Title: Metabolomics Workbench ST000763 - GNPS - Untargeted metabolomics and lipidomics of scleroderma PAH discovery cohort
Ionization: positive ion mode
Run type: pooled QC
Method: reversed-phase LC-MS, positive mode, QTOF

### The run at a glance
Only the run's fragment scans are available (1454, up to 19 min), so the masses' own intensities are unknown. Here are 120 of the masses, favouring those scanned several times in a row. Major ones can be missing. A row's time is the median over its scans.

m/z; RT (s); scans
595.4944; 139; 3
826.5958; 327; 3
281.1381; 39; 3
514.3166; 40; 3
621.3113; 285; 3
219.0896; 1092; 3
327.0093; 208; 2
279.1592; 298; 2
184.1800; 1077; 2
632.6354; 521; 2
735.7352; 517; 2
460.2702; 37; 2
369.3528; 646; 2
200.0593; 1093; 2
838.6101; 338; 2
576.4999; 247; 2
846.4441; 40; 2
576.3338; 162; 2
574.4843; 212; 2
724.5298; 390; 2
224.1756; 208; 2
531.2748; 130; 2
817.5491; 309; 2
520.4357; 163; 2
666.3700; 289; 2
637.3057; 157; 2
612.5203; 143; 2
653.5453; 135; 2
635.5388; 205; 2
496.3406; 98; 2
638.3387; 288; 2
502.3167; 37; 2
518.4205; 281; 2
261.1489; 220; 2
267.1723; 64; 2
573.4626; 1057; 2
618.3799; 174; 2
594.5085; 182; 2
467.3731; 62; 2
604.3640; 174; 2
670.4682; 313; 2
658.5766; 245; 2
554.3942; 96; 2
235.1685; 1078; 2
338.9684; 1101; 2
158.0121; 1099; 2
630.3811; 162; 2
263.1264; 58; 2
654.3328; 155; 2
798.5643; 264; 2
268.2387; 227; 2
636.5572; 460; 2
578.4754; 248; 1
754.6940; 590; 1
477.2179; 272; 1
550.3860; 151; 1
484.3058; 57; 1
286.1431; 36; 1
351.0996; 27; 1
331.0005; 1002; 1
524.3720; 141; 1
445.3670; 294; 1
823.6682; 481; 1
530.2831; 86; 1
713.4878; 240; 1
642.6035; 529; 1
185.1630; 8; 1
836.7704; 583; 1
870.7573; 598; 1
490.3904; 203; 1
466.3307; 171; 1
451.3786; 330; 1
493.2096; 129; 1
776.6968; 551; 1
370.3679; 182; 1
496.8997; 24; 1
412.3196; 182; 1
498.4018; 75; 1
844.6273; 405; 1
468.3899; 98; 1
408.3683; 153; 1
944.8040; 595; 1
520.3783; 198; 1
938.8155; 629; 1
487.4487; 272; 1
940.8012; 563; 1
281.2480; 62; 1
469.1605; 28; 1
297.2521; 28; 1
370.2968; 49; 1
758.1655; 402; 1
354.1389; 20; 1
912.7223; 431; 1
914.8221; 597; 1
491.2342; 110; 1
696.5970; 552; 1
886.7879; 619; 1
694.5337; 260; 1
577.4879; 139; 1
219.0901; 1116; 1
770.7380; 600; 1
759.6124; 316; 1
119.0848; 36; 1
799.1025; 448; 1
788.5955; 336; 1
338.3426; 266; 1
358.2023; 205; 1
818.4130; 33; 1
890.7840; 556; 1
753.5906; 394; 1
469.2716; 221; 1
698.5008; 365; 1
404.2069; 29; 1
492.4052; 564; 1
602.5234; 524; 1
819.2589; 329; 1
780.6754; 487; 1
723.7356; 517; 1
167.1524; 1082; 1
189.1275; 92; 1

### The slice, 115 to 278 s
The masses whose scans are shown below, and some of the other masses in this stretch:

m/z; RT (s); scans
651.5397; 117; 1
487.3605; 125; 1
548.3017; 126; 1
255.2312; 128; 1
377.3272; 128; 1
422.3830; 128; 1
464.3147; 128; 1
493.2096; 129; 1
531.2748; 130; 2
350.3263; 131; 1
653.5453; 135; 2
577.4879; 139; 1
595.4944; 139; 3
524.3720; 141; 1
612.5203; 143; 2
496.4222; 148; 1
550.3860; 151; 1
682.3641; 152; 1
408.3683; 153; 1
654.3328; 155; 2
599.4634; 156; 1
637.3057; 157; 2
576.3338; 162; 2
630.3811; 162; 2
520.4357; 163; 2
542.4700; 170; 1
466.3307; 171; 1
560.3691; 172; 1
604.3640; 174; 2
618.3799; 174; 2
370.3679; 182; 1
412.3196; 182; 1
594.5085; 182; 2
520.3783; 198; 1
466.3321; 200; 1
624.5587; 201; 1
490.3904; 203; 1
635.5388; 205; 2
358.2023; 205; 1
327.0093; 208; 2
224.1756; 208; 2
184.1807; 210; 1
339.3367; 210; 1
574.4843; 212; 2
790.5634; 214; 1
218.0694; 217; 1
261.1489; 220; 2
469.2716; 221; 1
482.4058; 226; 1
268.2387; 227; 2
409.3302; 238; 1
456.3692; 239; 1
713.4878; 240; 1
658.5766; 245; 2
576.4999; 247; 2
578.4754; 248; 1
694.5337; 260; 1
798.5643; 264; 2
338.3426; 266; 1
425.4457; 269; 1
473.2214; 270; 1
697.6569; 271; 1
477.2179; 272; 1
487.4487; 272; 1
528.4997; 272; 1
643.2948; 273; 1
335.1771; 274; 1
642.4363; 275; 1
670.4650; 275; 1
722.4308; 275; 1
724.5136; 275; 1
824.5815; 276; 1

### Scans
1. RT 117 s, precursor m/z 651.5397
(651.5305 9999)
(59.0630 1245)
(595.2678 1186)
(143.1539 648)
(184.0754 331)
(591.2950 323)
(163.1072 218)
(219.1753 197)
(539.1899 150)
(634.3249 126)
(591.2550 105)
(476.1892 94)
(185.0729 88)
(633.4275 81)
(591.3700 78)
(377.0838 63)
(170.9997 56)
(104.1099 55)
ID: Fragments with one fitting formula: 163.1072 C6H15N2O3+, 143.1539 C8H19N2+. Formula: undetermined. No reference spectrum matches.

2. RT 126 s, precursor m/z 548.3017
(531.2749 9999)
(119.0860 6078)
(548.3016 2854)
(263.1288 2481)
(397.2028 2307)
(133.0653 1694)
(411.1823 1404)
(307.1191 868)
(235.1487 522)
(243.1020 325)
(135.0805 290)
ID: Ion C33H42NO6+, likely [M+NH4]+ of C33H38O6; structure open.
Assigned peaks: 119.0860 = C9H11+ | 133.0653 = C9H9O+ | 235.1487 = C18H19+ | 263.1288 = C15H19O4+ | 307.1191 = C16H19O6+ | 397.2028 = C24H29O5+ | 411.1823 = C24H27O6+ | 531.2749 = C33H39O6+ | 548.3016 = C33H42NO6+ precursor

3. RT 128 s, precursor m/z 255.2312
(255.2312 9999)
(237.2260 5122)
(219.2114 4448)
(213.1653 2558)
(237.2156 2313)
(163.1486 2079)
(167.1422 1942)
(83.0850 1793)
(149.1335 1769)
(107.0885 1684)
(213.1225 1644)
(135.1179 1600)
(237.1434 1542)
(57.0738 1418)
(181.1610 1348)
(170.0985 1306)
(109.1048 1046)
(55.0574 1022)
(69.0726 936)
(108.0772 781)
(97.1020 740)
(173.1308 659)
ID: Ion formula probably C16H31O2+.

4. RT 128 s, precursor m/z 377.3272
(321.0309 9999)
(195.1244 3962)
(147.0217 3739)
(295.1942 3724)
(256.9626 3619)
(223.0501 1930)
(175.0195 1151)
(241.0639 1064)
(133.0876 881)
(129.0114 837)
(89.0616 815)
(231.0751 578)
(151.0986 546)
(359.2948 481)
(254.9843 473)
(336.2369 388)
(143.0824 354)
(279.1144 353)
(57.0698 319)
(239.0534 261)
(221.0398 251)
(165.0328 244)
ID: Ion formula probably C21H45O5+.

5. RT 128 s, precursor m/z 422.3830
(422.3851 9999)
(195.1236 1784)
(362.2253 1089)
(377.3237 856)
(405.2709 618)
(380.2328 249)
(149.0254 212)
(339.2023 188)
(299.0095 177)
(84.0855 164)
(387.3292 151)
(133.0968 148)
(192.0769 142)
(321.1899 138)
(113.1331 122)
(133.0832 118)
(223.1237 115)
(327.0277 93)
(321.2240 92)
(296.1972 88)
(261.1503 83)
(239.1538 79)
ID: Ion formula probably C23H52NO5+. A better scan would help confirm this.

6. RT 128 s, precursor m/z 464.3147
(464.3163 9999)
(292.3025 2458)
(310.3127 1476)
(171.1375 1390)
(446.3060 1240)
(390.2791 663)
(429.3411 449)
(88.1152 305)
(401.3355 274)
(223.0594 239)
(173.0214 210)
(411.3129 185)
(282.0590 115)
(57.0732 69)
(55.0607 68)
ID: Likely the lipid LPE O-18:2 (C23H46NO6P, [M+H]+).
Assigned peaks: 171.1375 = C10H19O2+ | 173.0214 = C3H10O6P+ | 292.3025 = C20H38N+ | 310.3127 = C20H40NO+ | 390.2791 = C20H41NO4P+ | 446.3060 = C23H45NO5P+ | 464.3163 = C23H47NO6P+ precursor

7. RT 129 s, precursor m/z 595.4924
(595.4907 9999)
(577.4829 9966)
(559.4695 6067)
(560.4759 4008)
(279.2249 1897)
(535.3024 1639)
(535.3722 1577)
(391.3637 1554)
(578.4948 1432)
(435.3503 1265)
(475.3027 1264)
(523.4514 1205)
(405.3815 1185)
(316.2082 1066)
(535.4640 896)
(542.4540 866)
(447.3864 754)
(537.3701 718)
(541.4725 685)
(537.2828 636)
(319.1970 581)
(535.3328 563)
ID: Ion formula probably C36H67O6+. A better scan would help confirm this.

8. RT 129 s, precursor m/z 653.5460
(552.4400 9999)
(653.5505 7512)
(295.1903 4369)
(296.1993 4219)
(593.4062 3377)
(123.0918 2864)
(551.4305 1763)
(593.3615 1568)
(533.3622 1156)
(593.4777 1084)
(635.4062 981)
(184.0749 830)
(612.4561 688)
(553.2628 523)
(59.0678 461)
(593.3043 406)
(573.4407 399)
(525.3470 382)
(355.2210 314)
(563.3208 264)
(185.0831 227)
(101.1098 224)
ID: Ion formula probably C38H73N2O6+. Another ion of the same compound would help confirm this.
Assigned peaks: 123.0918 = C7H11N2+ | 295.1903 = C17H27O4+ | 296.1993 = C17H28O4+• | 551.4305 = C33H59O6+ | 552.4400 = C33H60O6+• | 593.4777 = C36H65O6+ | 653.5505 = C38H73N2O6+ precursor

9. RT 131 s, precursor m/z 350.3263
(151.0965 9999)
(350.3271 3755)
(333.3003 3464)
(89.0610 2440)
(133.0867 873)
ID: Tentatively 2-[2-(2-tridecoxyethoxy)ethoxy]ethanol, CCCCCCCCCCCCCOCCOCCOCCO or a related isomer (C19H40O4, [M+NH4]+). Class: Organooxygen compounds.
Assigned peaks: 151.0965 = C6H15O4+ | 333.3003 = C19H41O4+ | 350.3271 = C19H44NO4+ precursor

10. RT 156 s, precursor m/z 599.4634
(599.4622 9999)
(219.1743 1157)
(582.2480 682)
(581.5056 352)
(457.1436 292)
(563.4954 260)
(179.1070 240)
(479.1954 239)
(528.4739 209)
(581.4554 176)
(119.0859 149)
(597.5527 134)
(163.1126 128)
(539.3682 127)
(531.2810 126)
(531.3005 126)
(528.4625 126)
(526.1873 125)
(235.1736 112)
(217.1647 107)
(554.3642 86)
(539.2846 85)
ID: Mass differences fit H2O to 581.4554. Fragments with one fitting formula: 119.0859 C9H11+. Formula: undetermined. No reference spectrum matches.

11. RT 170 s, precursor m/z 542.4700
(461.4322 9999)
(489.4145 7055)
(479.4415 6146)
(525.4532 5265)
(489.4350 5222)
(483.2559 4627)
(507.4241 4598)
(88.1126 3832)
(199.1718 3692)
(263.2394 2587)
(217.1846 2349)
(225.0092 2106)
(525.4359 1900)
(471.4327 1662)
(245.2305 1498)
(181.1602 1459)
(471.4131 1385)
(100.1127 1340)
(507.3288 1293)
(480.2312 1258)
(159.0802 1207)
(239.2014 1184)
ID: Fragments with one fitting formula: 100.1127 C6H14N+, 88.1126 C5H14N+. Formula: undetermined. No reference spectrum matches.

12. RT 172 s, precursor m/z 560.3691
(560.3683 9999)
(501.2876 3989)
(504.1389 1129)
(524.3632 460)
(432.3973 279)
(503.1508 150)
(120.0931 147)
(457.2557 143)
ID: The ion is C27H56NNaO7P+. Another ion of the same compound would help confirm this.

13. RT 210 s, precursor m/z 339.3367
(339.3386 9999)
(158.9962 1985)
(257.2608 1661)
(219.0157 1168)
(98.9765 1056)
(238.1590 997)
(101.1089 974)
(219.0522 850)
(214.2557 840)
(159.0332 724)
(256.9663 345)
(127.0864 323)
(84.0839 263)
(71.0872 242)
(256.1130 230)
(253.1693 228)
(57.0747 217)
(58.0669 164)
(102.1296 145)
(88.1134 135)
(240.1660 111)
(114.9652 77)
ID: Ion formula probably C21H43N2O+. A better scan would help confirm this.

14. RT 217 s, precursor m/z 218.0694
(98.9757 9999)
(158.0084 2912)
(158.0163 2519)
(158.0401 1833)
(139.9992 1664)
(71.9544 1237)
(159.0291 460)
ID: Reads as calcium adduct ion (CaC5H17NO4Na+).

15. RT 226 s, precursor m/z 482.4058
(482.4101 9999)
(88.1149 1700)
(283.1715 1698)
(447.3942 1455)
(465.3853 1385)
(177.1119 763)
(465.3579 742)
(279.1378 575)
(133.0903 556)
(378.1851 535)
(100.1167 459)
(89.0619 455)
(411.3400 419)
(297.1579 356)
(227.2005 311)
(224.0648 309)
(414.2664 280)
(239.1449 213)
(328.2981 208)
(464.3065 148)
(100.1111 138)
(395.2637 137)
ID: Ion formula probably C25H56NO7+. This spectrum alone may not be enough to confirm it.

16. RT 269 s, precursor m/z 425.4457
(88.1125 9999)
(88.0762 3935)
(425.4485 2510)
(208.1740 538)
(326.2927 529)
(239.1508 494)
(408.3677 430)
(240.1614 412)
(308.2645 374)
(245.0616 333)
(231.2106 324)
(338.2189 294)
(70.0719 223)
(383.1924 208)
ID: Fragments with one fitting formula: 88.1125 C5H14N+, 88.0762 C4H10NO+. Formula candidates: C27H57N2O+ 0.17. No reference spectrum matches.

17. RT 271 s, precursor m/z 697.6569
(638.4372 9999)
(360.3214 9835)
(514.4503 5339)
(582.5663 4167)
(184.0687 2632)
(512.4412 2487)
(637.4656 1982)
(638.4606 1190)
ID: Ion formula probably C44H86N2NaO2+. A better scan would help confirm this.

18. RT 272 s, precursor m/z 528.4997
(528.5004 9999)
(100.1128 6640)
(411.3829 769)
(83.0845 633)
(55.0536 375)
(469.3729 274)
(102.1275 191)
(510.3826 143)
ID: Formula candidates: C32H66NO4+ 0.84. Under C32H66NO4+: assigned ions: 411.3829 C26H51O3+, 55.0536 C4H7+. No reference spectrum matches.

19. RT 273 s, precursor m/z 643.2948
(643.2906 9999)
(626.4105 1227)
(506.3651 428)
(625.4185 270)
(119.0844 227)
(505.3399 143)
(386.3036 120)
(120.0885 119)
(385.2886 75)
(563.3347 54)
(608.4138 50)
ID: The ion is C33H50NaO7P2+. Another ion of the same compound would help confirm this.

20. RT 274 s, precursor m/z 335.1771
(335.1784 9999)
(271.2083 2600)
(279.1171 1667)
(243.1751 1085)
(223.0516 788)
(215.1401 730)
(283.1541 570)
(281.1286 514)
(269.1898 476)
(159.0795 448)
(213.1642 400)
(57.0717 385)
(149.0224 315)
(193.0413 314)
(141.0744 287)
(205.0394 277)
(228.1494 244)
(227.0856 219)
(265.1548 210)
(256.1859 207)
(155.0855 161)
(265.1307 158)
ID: Ion formula probably C19H28O3P+. May be an in-source fragment.

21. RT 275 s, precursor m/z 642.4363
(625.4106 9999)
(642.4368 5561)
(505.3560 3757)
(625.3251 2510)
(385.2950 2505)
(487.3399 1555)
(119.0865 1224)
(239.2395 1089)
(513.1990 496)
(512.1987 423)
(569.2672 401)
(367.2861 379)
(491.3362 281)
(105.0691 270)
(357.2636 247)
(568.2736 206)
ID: Mass differences fit NH3 to 625.4106. Fragments with one fitting formula: 119.0865 C9H11+. Formula: undetermined. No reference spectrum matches.

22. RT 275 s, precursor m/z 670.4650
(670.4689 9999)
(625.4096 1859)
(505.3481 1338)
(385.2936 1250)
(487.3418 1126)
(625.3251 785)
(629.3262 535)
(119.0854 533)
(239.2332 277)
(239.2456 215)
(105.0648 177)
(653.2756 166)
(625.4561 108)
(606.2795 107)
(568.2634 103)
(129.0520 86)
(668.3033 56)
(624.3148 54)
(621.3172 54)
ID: Mass differences fit C2H7N to 625.4096. Fragments with one fitting formula: 119.0854 C9H11+. Formula: undetermined. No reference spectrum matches.

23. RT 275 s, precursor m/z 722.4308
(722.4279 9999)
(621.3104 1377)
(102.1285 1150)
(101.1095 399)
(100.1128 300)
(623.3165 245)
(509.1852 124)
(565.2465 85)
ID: Fragments with one fitting formula: 102.1285 C6H16N+, 100.1128 C6H14N+. Formula: undetermined. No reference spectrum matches.

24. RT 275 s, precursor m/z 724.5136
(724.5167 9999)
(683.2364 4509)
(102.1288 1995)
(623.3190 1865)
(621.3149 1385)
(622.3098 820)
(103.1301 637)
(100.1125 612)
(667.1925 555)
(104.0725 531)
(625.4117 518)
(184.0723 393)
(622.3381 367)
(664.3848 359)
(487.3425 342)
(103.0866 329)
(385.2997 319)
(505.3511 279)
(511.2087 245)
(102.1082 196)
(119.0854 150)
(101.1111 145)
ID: Fragments with one fitting formula: 103.0866 C4H11N2O+, 102.1288 C6H16N+, 100.1125 C6H14N+. Formula: undetermined. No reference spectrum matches.

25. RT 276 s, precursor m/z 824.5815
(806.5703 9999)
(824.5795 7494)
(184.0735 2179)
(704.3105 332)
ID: Ion formula probably C46H83NO9P+.
Assigned peaks: 184.0735 = C5H15NO4P+ | 806.5703 = C46H81NO8P+ | 824.5795 = C46H83NO9P+ precursor

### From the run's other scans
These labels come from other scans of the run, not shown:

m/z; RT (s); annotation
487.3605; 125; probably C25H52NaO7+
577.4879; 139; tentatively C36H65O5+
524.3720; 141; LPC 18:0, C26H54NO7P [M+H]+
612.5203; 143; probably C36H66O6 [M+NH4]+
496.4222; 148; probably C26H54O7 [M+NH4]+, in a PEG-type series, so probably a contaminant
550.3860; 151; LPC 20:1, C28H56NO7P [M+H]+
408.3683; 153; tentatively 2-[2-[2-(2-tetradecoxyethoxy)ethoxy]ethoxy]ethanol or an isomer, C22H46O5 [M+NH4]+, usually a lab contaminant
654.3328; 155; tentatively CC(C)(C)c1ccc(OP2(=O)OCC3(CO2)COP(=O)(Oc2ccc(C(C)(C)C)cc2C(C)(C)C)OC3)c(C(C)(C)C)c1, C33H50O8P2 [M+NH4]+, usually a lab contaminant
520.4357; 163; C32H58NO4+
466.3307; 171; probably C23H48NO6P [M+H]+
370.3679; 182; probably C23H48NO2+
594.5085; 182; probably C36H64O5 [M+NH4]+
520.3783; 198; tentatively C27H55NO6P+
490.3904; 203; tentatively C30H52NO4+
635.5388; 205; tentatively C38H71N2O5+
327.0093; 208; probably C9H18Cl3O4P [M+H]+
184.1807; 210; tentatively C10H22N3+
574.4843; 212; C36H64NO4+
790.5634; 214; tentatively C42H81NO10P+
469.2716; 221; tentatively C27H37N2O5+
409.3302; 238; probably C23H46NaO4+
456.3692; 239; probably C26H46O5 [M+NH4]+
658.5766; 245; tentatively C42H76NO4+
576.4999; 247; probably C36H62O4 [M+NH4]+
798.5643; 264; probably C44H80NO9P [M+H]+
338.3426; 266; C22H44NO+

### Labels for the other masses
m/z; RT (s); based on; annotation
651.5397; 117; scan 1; not assigned
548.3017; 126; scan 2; probably C33H38O6 [M+NH4]+
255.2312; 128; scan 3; tentatively C16H31O2+
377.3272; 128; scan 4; tentatively C21H45O5+
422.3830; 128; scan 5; tentatively C23H52NO5+
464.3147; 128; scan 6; likely LPE O-18:2, C23H46NO6P [M+H]+
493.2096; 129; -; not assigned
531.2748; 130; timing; probably [M+H]+ of the molecule that gives 548.3017 (C33H38O6)
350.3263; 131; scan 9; tentatively 2-[2-(2-tridecoxyethoxy)ethoxy]ethanol or an isomer, C19H40O4 [M+NH4]+, usually a lab contaminant
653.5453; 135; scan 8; tentatively C38H73N2O6+
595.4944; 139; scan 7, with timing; probably [M+H]+ of the molecule that gives 612.5203 (C36H66O6)
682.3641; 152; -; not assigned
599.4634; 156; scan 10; not assigned
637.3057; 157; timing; probably [M+H]+ of the molecule that gives 654.3328 (C33H50O8P2), usually a lab contaminant
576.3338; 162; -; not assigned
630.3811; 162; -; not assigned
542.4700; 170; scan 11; not assigned
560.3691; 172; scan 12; probably C27H56NNaO7P+
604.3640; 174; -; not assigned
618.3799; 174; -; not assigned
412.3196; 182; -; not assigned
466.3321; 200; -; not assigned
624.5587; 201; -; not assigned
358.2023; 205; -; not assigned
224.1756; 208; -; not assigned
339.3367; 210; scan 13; tentatively C21H43N2O+
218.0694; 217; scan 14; probably a calcium adduct ion
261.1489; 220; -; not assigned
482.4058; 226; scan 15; tentatively C25H56NO7+
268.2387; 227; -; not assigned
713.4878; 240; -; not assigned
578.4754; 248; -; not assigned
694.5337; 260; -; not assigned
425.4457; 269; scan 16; not assigned
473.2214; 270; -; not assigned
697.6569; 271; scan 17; tentatively C44H86N2NaO2+
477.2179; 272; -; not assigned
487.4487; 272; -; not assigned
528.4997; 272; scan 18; not assigned
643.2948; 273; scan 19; probably C33H50NaO7P2+
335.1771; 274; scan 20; tentatively C19H28O3P+
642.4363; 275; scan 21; not assigned
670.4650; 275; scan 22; not assigned
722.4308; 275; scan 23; not assigned
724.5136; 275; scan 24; not assigned
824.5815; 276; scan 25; tentatively C46H83NO9P+

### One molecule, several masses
- At 126 s, 2 masses probably come from one molecule, C33H38O6: 548.3017 [M+NH4]+ and 531.2748 [M+H]+.
- At 143 s, 2 masses probably come from one molecule, C36H66O6: 612.5203 [M+NH4]+ and 595.4944 [M+H]+.
- At 155 s, 2 masses probably come from one molecule, tentatively CC(C)(C)c1ccc(OP2(=O)OCC3(CO2)COP(=O)(Oc2ccc(C(C)(C)C)cc2C(C)(C)C)OC3)c(C(C)(C)C)c1 (C33H50O8P2), usually a lab contaminant: 654.3328 [M+NH4]+ and 637.3057 [M+H]+.